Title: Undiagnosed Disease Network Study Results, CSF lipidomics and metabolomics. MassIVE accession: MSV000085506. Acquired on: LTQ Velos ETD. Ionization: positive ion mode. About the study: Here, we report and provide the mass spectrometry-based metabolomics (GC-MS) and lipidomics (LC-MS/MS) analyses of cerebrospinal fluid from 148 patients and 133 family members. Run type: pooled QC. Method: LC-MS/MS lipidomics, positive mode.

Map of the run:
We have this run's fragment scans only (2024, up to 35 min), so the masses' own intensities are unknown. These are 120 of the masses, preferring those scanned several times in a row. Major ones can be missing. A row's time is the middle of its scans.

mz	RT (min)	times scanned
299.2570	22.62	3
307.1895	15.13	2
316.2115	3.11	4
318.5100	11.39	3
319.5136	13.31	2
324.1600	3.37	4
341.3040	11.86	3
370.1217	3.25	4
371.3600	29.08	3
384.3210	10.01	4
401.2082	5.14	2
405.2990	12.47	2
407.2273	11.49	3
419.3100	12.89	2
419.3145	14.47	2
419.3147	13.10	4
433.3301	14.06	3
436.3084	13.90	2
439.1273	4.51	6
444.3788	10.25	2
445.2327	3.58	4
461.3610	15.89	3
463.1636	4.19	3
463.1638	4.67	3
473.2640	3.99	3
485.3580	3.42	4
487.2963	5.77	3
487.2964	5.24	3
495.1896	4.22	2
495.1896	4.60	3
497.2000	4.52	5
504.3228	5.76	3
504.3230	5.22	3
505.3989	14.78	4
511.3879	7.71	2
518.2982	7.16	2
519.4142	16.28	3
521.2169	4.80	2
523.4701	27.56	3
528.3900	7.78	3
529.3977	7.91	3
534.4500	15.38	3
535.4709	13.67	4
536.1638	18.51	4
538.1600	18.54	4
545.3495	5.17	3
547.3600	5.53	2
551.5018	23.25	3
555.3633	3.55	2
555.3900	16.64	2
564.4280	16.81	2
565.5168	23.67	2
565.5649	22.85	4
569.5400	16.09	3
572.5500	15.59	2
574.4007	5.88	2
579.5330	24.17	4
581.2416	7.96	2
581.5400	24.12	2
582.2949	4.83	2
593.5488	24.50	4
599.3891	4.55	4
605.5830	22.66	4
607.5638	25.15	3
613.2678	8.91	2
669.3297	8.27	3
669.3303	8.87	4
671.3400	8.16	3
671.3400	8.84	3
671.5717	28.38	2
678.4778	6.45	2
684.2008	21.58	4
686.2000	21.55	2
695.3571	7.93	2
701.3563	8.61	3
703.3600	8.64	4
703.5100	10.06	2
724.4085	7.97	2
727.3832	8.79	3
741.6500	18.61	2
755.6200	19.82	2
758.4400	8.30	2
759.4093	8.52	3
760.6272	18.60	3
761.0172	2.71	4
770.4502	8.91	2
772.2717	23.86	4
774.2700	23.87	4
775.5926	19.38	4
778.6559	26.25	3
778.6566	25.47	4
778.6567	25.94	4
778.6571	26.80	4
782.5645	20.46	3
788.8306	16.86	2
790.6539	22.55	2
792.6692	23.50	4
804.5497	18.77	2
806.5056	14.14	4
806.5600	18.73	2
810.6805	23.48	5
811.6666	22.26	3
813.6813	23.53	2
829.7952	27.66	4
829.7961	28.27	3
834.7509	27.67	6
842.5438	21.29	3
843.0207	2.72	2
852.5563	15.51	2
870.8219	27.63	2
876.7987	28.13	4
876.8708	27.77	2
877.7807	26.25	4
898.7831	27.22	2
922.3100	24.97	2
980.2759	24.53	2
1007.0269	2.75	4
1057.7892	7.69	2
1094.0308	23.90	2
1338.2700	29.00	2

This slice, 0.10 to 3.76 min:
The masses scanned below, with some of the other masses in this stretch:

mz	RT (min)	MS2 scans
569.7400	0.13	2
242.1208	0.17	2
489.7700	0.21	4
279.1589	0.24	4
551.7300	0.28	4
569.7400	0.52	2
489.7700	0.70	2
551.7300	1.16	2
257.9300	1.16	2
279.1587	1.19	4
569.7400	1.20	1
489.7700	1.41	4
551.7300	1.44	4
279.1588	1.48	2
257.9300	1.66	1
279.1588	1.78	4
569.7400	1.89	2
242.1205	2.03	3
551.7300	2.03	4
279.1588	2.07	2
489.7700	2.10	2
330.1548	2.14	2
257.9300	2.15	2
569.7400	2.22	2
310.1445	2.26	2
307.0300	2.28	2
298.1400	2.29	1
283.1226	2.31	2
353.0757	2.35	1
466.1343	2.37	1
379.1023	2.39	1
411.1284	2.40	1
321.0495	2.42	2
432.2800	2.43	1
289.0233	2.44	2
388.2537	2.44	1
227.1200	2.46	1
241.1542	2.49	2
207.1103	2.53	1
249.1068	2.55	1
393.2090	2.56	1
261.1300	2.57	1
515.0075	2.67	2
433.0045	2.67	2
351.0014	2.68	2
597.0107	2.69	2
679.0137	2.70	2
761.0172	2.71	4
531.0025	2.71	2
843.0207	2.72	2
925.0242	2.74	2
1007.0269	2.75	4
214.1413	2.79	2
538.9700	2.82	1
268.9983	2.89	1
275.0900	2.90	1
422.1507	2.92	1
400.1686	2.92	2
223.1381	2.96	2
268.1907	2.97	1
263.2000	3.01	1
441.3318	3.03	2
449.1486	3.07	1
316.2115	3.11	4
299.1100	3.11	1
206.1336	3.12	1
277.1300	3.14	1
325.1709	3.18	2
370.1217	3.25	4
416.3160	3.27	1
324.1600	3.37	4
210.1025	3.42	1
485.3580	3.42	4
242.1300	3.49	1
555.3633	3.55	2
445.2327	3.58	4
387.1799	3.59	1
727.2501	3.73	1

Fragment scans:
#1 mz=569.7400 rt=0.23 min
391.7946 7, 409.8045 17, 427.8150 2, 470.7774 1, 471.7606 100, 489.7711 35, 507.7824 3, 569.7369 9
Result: Reads as inorganic or metal-containing ion.

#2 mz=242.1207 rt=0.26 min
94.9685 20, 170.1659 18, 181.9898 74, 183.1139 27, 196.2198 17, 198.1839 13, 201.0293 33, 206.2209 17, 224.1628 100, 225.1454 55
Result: Ion formula probably C12H20NO2S+. This scan alone may not settle the call. Much of the strong signal is not assigned to this ion.

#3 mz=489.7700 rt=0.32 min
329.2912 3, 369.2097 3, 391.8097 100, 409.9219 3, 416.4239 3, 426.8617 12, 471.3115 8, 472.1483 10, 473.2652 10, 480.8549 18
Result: Reads as inorganic or metal-containing ion. This scan alone may not settle the call.

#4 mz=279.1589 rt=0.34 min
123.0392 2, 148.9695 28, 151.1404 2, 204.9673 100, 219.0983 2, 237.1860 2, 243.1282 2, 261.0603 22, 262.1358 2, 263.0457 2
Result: The ion is C16H23O4+. This scan alone may not settle the call. Much of the strong signal is not assigned to this ion.

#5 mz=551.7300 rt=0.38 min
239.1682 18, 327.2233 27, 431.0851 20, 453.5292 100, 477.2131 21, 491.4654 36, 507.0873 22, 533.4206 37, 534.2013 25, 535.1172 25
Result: Reads as inorganic or metal-containing ion. This scan alone may not settle the call.

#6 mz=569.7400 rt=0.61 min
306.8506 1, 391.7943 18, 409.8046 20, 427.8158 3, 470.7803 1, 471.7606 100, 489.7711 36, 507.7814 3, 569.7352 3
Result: Reads as inorganic or metal-containing ion.

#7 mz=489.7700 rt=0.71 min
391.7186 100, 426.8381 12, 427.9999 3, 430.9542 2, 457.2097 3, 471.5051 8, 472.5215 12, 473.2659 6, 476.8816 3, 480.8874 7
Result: Reads as inorganic or metal-containing ion. This scan alone may not settle the call.

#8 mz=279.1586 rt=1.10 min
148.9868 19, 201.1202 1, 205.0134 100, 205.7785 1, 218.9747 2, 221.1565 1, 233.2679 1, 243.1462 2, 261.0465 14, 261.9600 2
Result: Ion formula probably C16H23O4+. This scan alone may not settle the call. Much of the strong signal is not assigned to this ion.

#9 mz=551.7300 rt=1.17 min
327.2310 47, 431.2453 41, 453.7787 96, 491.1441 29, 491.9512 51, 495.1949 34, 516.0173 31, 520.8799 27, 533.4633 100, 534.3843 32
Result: Reads as inorganic or metal-containing ion. This scan alone may not settle the call.

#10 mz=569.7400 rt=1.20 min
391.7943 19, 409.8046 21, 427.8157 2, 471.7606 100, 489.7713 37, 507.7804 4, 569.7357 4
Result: Reads as inorganic or metal-containing ion.

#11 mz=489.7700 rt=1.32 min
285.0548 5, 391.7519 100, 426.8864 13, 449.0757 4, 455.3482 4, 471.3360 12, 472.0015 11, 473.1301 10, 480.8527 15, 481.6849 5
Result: Reads as inorganic or metal-containing ion. This scan alone may not settle the call.

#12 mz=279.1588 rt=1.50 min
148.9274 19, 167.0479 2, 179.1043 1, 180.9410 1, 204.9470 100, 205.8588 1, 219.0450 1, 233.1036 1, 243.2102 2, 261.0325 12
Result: Ion formula probably C16H23O4+. This scan alone may not settle the call. Much of the strong signal is not assigned to this ion.

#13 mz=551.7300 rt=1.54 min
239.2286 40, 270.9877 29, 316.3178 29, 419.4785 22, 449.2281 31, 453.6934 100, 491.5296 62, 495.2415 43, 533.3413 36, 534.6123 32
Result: Reads as inorganic or metal-containing ion. This scan alone may not settle the call.

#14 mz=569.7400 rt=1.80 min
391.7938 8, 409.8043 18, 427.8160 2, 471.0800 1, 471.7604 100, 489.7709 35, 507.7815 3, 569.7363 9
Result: Reads as inorganic or metal-containing ion.

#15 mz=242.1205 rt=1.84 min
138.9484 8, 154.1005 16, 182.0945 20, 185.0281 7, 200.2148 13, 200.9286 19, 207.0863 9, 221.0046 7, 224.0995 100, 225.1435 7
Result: Ion formula probably C12H20NO2S+. This scan alone may not settle the call. Much of the strong signal is not assigned to this ion.

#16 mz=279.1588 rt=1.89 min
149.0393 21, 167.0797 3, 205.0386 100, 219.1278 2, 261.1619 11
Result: Ion formula probably C16H23O4+. This scan alone may not settle the call. Much of the strong signal is not assigned to this ion.

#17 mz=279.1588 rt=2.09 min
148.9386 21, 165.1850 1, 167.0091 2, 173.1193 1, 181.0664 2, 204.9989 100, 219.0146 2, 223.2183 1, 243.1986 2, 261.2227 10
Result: Ion formula probably C16H23O4+. This scan alone may not settle the call. Much of the strong signal is not assigned to this ion.

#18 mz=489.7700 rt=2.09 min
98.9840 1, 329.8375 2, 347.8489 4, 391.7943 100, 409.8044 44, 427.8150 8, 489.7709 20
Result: Reads as inorganic or metal-containing ion.

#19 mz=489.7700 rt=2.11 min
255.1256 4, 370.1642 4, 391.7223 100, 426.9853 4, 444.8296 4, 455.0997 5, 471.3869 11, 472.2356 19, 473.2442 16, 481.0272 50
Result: Reads as inorganic or metal-containing ion. This scan alone may not settle the call.

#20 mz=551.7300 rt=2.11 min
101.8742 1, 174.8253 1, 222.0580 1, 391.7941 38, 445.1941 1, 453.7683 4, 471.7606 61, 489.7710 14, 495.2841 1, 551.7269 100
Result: Reads as inorganic or metal-containing ion.

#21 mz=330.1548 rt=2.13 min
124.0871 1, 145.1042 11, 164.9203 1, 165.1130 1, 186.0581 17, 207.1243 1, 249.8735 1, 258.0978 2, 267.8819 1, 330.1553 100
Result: Ranked ion formulas (unconfirmed): C16H28NO2S2+, score 0.26.

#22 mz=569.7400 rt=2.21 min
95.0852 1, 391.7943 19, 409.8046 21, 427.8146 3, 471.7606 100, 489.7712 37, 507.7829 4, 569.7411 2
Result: Reads as inorganic or metal-containing ion.

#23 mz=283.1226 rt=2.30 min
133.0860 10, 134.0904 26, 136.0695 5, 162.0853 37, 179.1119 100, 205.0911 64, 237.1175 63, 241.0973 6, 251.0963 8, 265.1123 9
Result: Losses from the precursor: CH2O2 to 237.1175. Small ions: 133.0860 C6H13O3+.

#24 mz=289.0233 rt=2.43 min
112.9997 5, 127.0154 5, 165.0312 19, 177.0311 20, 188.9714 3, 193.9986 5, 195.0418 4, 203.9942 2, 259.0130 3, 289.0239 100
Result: Likely COP1(=O)OCC2(CO1)COP(=O)(OC)OC2 (C7H14O8P2, [M+H]+).
Ranked candidates for C7H14O8P2 [M+H]+:
  78% COP1(=O)OCC2(CO1)COP(=O)(OC)OC2
  22% something else
Peaks:
  289.0239 = precursor
  259.0130 = C6H13O7P2+
  195.0418 = C6H12O5P+
  188.9714 = C2H7O6P2+
  177.0311 = C6H10O4P+
  165.0312 = C5H10O4P+
  127.0154 = C2H8O4P+
  112.9997 = CH6O4P+

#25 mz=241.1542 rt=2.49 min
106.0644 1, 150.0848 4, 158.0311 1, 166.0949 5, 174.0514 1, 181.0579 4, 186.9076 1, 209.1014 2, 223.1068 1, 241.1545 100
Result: Ion formula probably C12H21N2O3+. This scan alone may not settle the call.

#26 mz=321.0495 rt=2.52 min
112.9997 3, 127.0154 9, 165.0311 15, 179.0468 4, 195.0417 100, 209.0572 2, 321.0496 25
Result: Ranked ion formulas (unconfirmed): C8H19O9P2+, score 0.58. If right, neutral C8H18O9P2, [M+H]+. Under C8H19O9P2+: assigned product ions: 195.0417 C6H12O5P+, 165.0311 C5H10O4P+, 127.0154 C2H8O4P+.

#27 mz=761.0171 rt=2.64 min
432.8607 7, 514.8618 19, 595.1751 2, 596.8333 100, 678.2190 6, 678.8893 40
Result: Reads as salt cluster ion (C18H27O18Na10+). This scan alone may not settle the call.

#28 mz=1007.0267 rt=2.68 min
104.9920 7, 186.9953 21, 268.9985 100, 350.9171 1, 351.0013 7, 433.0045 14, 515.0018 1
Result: Reads as salt cluster ion (C24H36O24Na13+).

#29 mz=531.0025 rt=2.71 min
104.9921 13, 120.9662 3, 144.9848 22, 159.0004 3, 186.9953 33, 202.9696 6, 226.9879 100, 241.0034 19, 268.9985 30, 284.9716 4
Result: Reads as inorganic or metal-containing ion. This scan alone may not settle the call.

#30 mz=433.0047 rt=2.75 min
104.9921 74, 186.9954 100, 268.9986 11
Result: Reads as salt cluster ion (C10H15O10Na6+).

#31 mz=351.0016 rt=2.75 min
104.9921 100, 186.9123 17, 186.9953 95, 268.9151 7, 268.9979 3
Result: Reads as salt cluster ion (C8H12O8Na5+).

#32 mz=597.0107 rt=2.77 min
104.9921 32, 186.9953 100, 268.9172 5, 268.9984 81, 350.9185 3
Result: Reads as salt cluster ion (C14H21O14Na8+).

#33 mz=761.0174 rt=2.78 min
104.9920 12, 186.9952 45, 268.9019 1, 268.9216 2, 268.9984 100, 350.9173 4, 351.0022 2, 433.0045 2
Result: Reads as salt cluster ion (C18H27O18Na10+).

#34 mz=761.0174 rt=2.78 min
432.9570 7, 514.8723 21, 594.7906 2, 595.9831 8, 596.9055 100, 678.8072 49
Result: Reads as salt cluster ion (C18H27O18Na10+). This scan alone may not settle the call.

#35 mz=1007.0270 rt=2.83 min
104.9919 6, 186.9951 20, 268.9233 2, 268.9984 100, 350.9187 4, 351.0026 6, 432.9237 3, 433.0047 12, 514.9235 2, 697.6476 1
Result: Reads as salt cluster ion (C24H36O24Na13+).

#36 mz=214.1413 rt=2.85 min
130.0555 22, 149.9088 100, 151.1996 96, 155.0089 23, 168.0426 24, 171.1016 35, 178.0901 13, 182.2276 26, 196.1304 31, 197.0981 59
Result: Losses from the precursor: H2O to 196.1304.

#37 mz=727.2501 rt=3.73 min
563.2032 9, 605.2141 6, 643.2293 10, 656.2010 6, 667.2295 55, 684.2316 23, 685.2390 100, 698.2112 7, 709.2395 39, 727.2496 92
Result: C40H35N6O8+; most likely C40H34N6O8 as [M+H]+. No structure assigned. Class: Benzoxazines.
Ranked candidates for C40H34N6O8 [M+H]+:
  44% CCOc1cc2c(cc1NC(=O)c1ccccc1)Oc1c(NC(C)=O)c3c(c(NC(C)=O)c1=N2)Oc1cc(NC(=O)c2ccccc2)c(OCC)cc1N=3
  21% CCOc1cc2c(cc1C(=O)Nc1ccccc1)Oc1c(NC(C)=O)c3c(c(NC(C)=O)c1=N2)Oc1cc(C(=O)Nc2ccccc2)c(OCC)cc1N=3
  35% something else
Peaks:
  727.2496 = precursor
  709.2395 = C40H33N6O7+
  685.2390 = C38H33N6O7+
  667.2295 = C38H31N6O6+
  656.2010 = C38H30N3O8+
  643.2293 = C36H31N6O6+
  605.2141 = C33H29N6O6+
  563.2032 = C31H27N6O5+

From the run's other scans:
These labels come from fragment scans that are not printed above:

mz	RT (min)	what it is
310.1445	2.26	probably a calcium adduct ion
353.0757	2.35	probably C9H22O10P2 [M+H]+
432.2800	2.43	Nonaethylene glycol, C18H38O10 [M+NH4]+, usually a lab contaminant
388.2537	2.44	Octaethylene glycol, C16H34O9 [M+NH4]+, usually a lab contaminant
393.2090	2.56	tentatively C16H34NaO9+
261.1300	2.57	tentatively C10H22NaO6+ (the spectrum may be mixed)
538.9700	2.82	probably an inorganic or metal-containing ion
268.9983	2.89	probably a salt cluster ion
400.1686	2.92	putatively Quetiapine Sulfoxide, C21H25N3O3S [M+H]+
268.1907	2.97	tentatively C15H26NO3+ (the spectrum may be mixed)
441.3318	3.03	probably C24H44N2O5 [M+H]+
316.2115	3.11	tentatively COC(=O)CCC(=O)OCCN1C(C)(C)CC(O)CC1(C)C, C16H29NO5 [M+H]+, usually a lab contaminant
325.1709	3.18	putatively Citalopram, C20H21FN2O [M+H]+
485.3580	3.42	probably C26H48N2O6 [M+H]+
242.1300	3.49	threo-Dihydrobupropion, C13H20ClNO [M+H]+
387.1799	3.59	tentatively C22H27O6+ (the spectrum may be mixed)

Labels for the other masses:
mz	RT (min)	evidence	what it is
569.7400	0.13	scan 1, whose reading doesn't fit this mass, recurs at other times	unlabelled (perhaps background, or a peak's tail)
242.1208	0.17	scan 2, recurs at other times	tentatively C12H20NO2S+ (the spectrum may be mixed) (perhaps background, or a peak's tail)
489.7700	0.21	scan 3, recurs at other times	probably an inorganic or metal-containing ion (perhaps background, or a peak's tail)
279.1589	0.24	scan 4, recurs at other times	probably C16H23O4+ (the spectrum may be mixed) (perhaps background, or a peak's tail)
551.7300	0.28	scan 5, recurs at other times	probably an inorganic or metal-containing ion (perhaps background, or a peak's tail)
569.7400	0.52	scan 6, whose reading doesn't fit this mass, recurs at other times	unlabelled (perhaps background, or a peak's tail)
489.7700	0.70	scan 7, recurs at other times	probably an inorganic or metal-containing ion (perhaps background, or a peak's tail)
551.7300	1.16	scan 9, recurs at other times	probably an inorganic or metal-containing ion (perhaps background, or a peak's tail)
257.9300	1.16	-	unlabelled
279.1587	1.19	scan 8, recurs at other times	tentatively C16H23O4+ (the spectrum may be mixed) (perhaps background, or a peak's tail)
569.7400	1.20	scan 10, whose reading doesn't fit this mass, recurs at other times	unlabelled (perhaps background, or a peak's tail)
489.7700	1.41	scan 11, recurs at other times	probably an inorganic or metal-containing ion (perhaps background, or a peak's tail)
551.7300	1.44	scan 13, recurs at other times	probably an inorganic or metal-containing ion (perhaps background, or a peak's tail)
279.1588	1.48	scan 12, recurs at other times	tentatively C16H23O4+ (the spectrum may be mixed) (perhaps background, or a peak's tail)
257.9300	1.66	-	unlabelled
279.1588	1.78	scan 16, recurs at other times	tentatively C16H23O4+ (the spectrum may be mixed) (perhaps background, or a peak's tail)
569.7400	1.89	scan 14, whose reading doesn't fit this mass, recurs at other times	unlabelled (perhaps background, or a peak's tail)
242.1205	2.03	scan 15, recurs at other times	tentatively C12H20NO2S+ (the spectrum may be mixed) (perhaps background, or a peak's tail)
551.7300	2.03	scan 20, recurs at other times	probably an inorganic or metal-containing ion (perhaps background, or a peak's tail)
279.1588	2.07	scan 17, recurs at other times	tentatively C16H23O4+ (the spectrum may be mixed) (perhaps background, or a peak's tail)
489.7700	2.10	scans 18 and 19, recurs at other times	probably an inorganic or metal-containing ion (perhaps background, or a peak's tail)
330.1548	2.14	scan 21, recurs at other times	unlabelled (perhaps background, or a peak's tail)
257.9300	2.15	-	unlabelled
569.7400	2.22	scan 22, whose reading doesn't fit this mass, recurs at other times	unlabelled (perhaps background, or a peak's tail)
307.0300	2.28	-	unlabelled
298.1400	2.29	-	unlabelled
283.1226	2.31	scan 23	unlabelled
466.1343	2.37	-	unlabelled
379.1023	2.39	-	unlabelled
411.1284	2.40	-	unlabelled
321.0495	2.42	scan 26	unlabelled
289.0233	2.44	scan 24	likely COP1(=O)OCC2(CO1)COP(=O)(OC)OC2, C7H14O8P2 [M+H]+, usually a lab contaminant
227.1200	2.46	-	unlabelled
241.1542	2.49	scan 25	tentatively C12H21N2O3+
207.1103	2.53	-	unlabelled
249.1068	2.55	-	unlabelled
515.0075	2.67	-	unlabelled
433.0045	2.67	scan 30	probably a salt cluster ion
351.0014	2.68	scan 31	probably a salt cluster ion
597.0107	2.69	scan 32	probably a salt cluster ion
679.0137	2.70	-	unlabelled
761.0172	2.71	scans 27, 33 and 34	probably a salt cluster ion
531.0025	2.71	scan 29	probably an inorganic or metal-containing ion
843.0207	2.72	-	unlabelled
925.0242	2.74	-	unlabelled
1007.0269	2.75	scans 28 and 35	probably a salt cluster ion
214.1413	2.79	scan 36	unlabelled
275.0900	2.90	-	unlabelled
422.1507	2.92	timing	probably [M+Na]+ of the molecule that gives 400.1686 (putatively Quetiapine Sulfoxide)
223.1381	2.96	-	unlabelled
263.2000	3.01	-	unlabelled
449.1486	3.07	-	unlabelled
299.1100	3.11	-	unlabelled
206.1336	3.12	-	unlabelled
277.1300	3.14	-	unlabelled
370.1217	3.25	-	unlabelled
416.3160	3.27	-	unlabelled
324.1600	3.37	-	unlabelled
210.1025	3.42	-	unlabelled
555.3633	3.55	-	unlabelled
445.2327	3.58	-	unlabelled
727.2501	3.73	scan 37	probably C40H34N6O8 [M+H]+

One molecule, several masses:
- At 2.92 min, 2 masses probably come from one molecule, putatively Quetiapine Sulfoxide (C21H25N3O3S): 400.1686 [M+H]+ and 422.1507 [M+Na]+.